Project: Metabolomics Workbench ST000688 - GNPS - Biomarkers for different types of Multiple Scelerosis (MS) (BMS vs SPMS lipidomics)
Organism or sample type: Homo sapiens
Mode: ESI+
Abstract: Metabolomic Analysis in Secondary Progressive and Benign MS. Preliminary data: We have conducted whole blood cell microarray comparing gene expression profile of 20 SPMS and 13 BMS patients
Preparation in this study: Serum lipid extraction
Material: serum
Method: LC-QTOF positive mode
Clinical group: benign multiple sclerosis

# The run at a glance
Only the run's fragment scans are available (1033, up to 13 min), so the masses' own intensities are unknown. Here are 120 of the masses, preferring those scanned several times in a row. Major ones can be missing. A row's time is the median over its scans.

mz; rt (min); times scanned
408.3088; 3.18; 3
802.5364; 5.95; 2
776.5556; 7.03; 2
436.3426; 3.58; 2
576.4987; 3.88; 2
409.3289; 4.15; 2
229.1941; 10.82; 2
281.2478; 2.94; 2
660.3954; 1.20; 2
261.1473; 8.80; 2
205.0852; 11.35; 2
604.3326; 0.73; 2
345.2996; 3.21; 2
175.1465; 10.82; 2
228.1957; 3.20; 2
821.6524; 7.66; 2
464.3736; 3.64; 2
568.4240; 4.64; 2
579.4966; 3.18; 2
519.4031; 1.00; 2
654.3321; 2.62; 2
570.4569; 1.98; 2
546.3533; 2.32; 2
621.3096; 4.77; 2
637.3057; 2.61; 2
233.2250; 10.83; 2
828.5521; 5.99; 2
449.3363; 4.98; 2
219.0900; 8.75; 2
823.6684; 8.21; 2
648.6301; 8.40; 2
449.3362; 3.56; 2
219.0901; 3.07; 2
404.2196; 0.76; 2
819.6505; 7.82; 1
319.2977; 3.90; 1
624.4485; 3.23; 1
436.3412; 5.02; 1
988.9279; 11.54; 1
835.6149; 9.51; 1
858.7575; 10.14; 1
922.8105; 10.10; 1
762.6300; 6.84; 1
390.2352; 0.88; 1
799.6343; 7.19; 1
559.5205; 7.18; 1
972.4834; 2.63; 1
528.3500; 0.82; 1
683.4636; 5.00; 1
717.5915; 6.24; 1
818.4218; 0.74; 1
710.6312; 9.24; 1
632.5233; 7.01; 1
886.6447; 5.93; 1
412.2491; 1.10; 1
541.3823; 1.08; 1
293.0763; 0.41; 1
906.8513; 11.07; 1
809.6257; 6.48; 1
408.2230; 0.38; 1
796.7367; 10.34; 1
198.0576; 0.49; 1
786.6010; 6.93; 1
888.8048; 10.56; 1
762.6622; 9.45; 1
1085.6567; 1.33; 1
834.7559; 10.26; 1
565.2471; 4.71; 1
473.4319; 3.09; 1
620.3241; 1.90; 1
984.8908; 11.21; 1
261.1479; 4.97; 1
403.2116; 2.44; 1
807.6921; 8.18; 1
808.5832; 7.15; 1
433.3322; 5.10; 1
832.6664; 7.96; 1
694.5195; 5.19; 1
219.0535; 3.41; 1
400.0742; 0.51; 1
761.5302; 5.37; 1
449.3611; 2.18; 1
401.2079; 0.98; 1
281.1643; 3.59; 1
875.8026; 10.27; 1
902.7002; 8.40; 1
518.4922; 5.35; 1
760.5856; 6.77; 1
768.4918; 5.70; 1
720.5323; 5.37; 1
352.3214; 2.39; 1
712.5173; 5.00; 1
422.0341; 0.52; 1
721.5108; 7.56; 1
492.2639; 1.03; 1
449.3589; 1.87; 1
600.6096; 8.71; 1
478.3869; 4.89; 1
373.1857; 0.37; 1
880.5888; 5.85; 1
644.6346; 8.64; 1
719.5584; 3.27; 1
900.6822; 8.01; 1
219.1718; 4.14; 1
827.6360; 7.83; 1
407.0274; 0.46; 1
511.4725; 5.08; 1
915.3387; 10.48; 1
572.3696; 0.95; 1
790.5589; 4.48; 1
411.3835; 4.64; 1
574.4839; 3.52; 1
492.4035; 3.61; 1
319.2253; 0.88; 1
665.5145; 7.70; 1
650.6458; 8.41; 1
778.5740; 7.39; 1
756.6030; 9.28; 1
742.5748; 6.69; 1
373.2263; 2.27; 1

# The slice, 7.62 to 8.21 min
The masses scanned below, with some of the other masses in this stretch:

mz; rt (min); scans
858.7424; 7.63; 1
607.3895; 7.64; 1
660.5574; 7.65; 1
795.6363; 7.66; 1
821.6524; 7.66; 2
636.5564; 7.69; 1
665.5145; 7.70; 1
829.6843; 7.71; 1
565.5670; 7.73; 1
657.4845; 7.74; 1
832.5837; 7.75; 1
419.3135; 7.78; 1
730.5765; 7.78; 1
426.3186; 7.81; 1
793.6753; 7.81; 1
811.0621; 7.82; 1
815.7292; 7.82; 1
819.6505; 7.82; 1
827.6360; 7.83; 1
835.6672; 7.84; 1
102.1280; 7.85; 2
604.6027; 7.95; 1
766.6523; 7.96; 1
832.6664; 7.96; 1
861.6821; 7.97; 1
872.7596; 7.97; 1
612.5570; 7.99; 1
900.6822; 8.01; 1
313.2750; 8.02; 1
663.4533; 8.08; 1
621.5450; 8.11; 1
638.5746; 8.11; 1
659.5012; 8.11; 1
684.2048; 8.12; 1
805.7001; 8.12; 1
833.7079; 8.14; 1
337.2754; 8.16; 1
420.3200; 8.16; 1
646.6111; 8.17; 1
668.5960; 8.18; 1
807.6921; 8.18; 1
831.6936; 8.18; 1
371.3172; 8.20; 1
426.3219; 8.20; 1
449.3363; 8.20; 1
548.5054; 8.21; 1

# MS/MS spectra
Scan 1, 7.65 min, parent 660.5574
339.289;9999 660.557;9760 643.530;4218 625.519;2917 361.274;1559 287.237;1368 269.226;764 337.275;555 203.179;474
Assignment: The fragments point to diacylglycerol: DG 18:1_20:4, C41H70O5, [M+NH4]+.
Peaks:
m/z 660.557 C41H74NO5+ (precursor)
m/z 643.530 C41H71O5+ (NH3 lost)
m/z 625.519 C41H69O4+ (H2O + NH3 lost)
m/z 361.274 C23H37O3+
m/z 339.289 C21H39O3+
m/z 287.237 C20H31O+
m/z 269.226 C20H29+
m/z 203.179 C15H23+

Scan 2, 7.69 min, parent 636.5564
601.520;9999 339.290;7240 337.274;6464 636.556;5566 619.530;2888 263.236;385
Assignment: The fragments point to diacylglycerol: DG 18:1_18:2, C39H70O5, [M+NH4]+.
Peaks:
m/z 636.556 C39H74NO5+ (precursor)
m/z 619.530 C39H71O5+ (NH3 lost)
m/z 601.520 C39H69O4+ (H2O + NH3 lost)
m/z 339.290 C21H39O3+
m/z 337.274 C21H37O3+

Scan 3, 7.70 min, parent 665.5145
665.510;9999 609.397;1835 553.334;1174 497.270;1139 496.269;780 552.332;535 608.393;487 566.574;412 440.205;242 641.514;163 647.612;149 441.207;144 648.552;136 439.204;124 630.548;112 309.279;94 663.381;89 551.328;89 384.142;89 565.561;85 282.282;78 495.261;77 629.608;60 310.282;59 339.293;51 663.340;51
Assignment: Comes out with scan 1, and the two masses fit one molecule, C41H70O5, as [M+NH4]+ there and [M+Na]+ here. The ion is then C41H70NaO5+.

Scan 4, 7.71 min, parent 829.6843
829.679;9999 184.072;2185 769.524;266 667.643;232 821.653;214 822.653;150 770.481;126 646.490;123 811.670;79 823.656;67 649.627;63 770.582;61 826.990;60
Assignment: A weak lead: SM 42:2;O3, C47H93N2O7P, [M+H]+. (p = 0.58).
Peaks:
m/z 829.679 C47H94N2O7P+ (precursor)
m/z 184.072 C5H15NO4P+

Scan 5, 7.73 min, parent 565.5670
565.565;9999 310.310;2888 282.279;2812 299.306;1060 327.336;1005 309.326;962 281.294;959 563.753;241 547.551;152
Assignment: [M+H]+ of C36H72N2O2; probably N-[2-(hexadecanoylamino)ethyl]octadecanamide, CCCCCCCCCCCCCCCCCC(=O)NCCNC(=O)CCCCCCCCCCCCCCC or a near isomer. (p = 0.73). Likely class: Fatty Acyls.
Peaks:
m/z 565.565 C36H73N2O2+ (precursor)
m/z 547.551 C36H71N2O+ (H2O lost)
m/z 327.336 C20H43N2O+
m/z 310.310 C20H40NO+
m/z 309.326 C20H41N2+
m/z 299.306 C18H39N2O+
m/z 282.279 C18H36NO+
m/z 281.294 C18H37N2+

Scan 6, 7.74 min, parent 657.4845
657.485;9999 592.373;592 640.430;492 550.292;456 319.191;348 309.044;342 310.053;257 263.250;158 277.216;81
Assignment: Elutes with scan 2, and the two masses fit one molecule, C39H70O5, as [M+NH4]+ there and [M+K]+ here. The ion is then C39H70KO5+.

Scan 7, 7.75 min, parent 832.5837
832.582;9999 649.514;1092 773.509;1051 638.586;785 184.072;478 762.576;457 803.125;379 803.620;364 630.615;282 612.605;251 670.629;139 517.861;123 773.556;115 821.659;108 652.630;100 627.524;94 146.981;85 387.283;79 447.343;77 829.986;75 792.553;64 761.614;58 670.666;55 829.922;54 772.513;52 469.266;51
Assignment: Likely formula C48H82NO8P ([M+H]+, ion C48H83NO8P+). (p = 0.76). Likely class: Glycerophospholipids.
Peaks:
m/z 832.582 C48H83NO8P+ (precursor)
m/z 792.553 C45H79NO8P+ (C3H4 lost)
m/z 773.509 C45H74O8P+ (C3H9N lost)
m/z 762.576 C45H81NO6P+ (C3H2O2 lost)
m/z 670.629 C45H82O3+•
m/z 638.586 C43H76NO2+
m/z 630.615 C42H80NO2+
m/z 612.605 C42H78NO+
m/z 447.343 C28H47O4+
m/z 184.072 C5H15NO4P+

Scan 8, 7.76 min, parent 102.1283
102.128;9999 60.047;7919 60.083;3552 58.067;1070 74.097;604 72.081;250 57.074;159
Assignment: Best ion formula, uncertain: C6H16N+. Much of the strong signal is not assigned to this ion.

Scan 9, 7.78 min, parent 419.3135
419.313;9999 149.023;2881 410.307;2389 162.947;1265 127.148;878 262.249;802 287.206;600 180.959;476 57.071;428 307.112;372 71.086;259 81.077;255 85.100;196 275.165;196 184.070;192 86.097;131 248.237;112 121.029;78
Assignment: Low-mass fragments fit 127.148 C9H19+, 85.100 C6H13+, 71.086 C5H11+, 57.071 C4H9+. No confident formula. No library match.

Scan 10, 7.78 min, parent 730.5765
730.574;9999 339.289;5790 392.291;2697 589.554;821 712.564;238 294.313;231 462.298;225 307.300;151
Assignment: A weak lead: PE O-36:2, C41H80NO7P, [M+H]+. (p = 0.55).
Peaks:
m/z 730.574 C41H81NO7P+ (precursor)
m/z 712.564 C41H79NO6P+ (H2O lost)
m/z 589.554 C39H73O3+
m/z 339.289 C21H39O3+

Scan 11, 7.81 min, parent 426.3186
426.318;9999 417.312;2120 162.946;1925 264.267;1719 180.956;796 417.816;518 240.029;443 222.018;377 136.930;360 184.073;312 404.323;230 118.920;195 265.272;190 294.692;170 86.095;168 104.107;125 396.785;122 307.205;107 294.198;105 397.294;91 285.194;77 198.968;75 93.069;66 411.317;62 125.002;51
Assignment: Low-mass fragments fit 104.107 C5H14NO+, 86.095 C5H12N+. No confident formula. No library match.

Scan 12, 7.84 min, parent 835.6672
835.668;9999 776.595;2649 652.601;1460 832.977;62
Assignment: Probably SM 42:2;O2, C47H93N2O6P, as [M+Na]+. (p = 0.82).
Peaks:
m/z 835.668 C47H93N2NaO6P+ (precursor)
m/z 776.595 C44H84NNaO6P+ (C3H9N lost)

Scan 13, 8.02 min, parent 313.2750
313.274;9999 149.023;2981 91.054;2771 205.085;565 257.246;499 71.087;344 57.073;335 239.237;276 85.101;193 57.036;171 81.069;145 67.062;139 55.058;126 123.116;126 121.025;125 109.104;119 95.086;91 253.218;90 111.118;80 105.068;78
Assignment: Ion formula C19H37O3+; adduct and structure open.

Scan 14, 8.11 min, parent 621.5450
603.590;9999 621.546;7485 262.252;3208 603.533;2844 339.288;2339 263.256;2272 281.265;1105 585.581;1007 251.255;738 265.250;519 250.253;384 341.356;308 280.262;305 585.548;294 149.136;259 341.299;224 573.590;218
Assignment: Best ion formula, uncertain: C39H73O5+. Much of the strong signal is not assigned to this ion.

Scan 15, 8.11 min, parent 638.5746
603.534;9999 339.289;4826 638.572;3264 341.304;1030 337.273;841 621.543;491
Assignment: Level 3: DG 18:1_18:1 | C39H72O5 | [M+NH4]+.
Peaks:
m/z 638.572 C39H76NO5+ (precursor)
m/z 621.543 C39H73O5+ (NH3 lost)
m/z 603.534 C39H71O4+ (H2O + NH3 lost)
m/z 341.304 C21H41O3+
m/z 339.289 C21H39O3+
m/z 337.273 C21H37O3+

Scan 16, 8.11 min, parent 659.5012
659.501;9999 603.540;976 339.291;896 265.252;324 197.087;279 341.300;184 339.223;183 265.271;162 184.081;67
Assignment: Elutes with scan 15, and together they fit one molecule, C39H72O5, as [M+NH4]+ there and [M+K]+ here. The ion is then C39H72KO5+.

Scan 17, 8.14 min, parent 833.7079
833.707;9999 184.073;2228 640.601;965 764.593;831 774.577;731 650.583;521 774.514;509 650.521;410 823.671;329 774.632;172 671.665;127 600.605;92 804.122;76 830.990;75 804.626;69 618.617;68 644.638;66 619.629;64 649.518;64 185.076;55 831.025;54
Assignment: Likely formula C47H97N2O7P ([M+H]+, ion C47H98N2O7P+). A better scan would help confirm this. (p = 0.83).
Peaks:
m/z 833.707 C47H98N2O7P+ (precursor)
m/z 774.632 C44H89NO7P+ (C3H9N lost)
m/z 650.583 C37H81NO5P+
m/z 184.073 C5H15NO4P+

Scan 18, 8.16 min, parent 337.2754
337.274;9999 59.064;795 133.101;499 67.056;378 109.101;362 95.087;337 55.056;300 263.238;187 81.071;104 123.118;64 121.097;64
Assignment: Low-mass fragments fit 133.101 C10H13+, 109.101 C8H13+, 81.071 C6H9+. No confident formula. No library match.

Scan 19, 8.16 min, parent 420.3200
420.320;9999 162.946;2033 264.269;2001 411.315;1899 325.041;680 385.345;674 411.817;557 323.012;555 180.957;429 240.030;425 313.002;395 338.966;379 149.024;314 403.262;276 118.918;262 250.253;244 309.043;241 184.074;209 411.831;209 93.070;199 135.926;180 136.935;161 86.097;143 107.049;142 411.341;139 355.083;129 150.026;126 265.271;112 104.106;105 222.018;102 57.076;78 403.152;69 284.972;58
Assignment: Low-mass fragments fit 104.106 C5H14NO+, 93.070 C7H9+, 86.097 C5H12N+. No confident formula. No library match.

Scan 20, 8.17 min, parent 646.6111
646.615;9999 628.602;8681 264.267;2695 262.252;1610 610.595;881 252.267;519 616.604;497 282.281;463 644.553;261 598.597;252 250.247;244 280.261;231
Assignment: Fragments are those of a ceramide. Mass fits Cer 42:3;O2, C42H79NO3, as [M+H]+.
Peaks:
m/z 646.615 C42H80NO3+ (precursor)
m/z 628.602 C42H78NO2+ (H2O lost)
m/z 616.604 C41H78NO2+ (CH2O lost)
m/z 610.595 C42H76NO+ (2 H2O lost)
m/z 264.267 C18H34N+
m/z 262.252 C18H32N+
m/z 252.267 C17H34N+

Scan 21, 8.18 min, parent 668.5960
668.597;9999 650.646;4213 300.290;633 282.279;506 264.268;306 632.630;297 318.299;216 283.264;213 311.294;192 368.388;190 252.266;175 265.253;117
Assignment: Appears at about the same time as scan 20, and together they fit one molecule, C42H79NO3, as [M+H]+ there and [M+Na]+ here. The ion is then C42H79NNaO3+.

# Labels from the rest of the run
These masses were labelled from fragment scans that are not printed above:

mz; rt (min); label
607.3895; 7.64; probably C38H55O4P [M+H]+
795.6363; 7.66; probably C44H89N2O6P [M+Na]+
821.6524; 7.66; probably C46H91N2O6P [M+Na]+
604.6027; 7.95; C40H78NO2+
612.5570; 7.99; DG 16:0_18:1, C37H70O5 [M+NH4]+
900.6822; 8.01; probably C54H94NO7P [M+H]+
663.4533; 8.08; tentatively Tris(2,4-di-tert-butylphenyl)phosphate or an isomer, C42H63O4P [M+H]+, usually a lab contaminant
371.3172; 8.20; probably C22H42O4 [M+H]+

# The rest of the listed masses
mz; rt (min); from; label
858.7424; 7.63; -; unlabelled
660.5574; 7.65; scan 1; DG 18:1_20:4, C41H70O5 [M+NH4]+
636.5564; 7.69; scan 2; DG 18:1_18:2, C39H70O5 [M+NH4]+
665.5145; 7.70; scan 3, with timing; probably [M+Na]+ of the molecule that gives 660.5574 (DG 18:1_20:4)
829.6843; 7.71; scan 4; tentatively SM 42:2;O3, C47H93N2O7P [M+H]+
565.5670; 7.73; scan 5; likely N-[2-(hexadecanoylamino)ethyl]octadecanamide or an isomer, C36H72N2O2 [M+H]+, usually a lab contaminant
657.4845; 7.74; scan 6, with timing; probably [M+K]+ of the molecule that gives 636.5564 (DG 18:1_18:2)
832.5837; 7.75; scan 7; probably C48H82NO8P [M+H]+
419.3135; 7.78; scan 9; unlabelled
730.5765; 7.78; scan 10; tentatively PE O-36:2, C41H80NO7P [M+H]+
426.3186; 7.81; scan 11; unlabelled
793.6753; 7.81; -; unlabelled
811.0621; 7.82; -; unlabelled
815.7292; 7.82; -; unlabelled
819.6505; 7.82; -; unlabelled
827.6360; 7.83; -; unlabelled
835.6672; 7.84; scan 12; likely SM 42:2;O2, C47H93N2O6P [M+Na]+
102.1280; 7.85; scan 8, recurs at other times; tentatively C6H16N+ (the spectrum may be mixed) (perhaps background, or a peak's tail)
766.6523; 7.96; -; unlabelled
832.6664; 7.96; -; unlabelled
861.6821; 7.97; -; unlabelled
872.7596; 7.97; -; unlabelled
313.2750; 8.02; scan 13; probably C19H37O3+
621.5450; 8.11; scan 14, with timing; probably [M+H]+ of the molecule that gives 638.5746 (DG 18:1_18:1)
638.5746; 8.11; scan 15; DG 18:1_18:1, C39H72O5 [M+NH4]+
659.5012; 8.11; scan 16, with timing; probably [M+K]+ of the molecule that gives 638.5746 (DG 18:1_18:1)
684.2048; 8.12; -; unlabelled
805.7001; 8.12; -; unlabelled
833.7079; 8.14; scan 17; probably C47H97N2O7P [M+H]+
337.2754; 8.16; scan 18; unlabelled
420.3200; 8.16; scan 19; unlabelled
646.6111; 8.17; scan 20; Cer 42:3;O2, C42H79NO3 [M+H]+
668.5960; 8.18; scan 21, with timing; probably [M+Na]+ of the molecule that gives 646.6111 (Cer 42:3;O2)
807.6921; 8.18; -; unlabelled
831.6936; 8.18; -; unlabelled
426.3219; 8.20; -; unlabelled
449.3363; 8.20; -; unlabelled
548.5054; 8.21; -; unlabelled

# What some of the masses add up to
- At 7.65 min, 2 masses probably come from one molecule, DG 18:1_20:4 (C41H70O5): 660.5574 [M+NH4]+ and 665.5145 [M+Na]+.
- At 7.69 min, 2 masses probably come from one molecule, DG 18:1_18:2 (C39H70O5): 636.5564 [M+NH4]+ and 657.4845 [M+K]+.
- At 8.11 min, 3 masses probably come from one molecule, DG 18:1_18:1 (C39H72O5): 638.5746 [M+NH4]+, 621.5450 [M+H]+ and 659.5012 [M+K]+.
- At 8.17 min, 2 masses probably come from one molecule, Cer 42:3;O2 (C42H79NO3): 646.6111 [M+H]+ and 668.5960 [M+Na]+.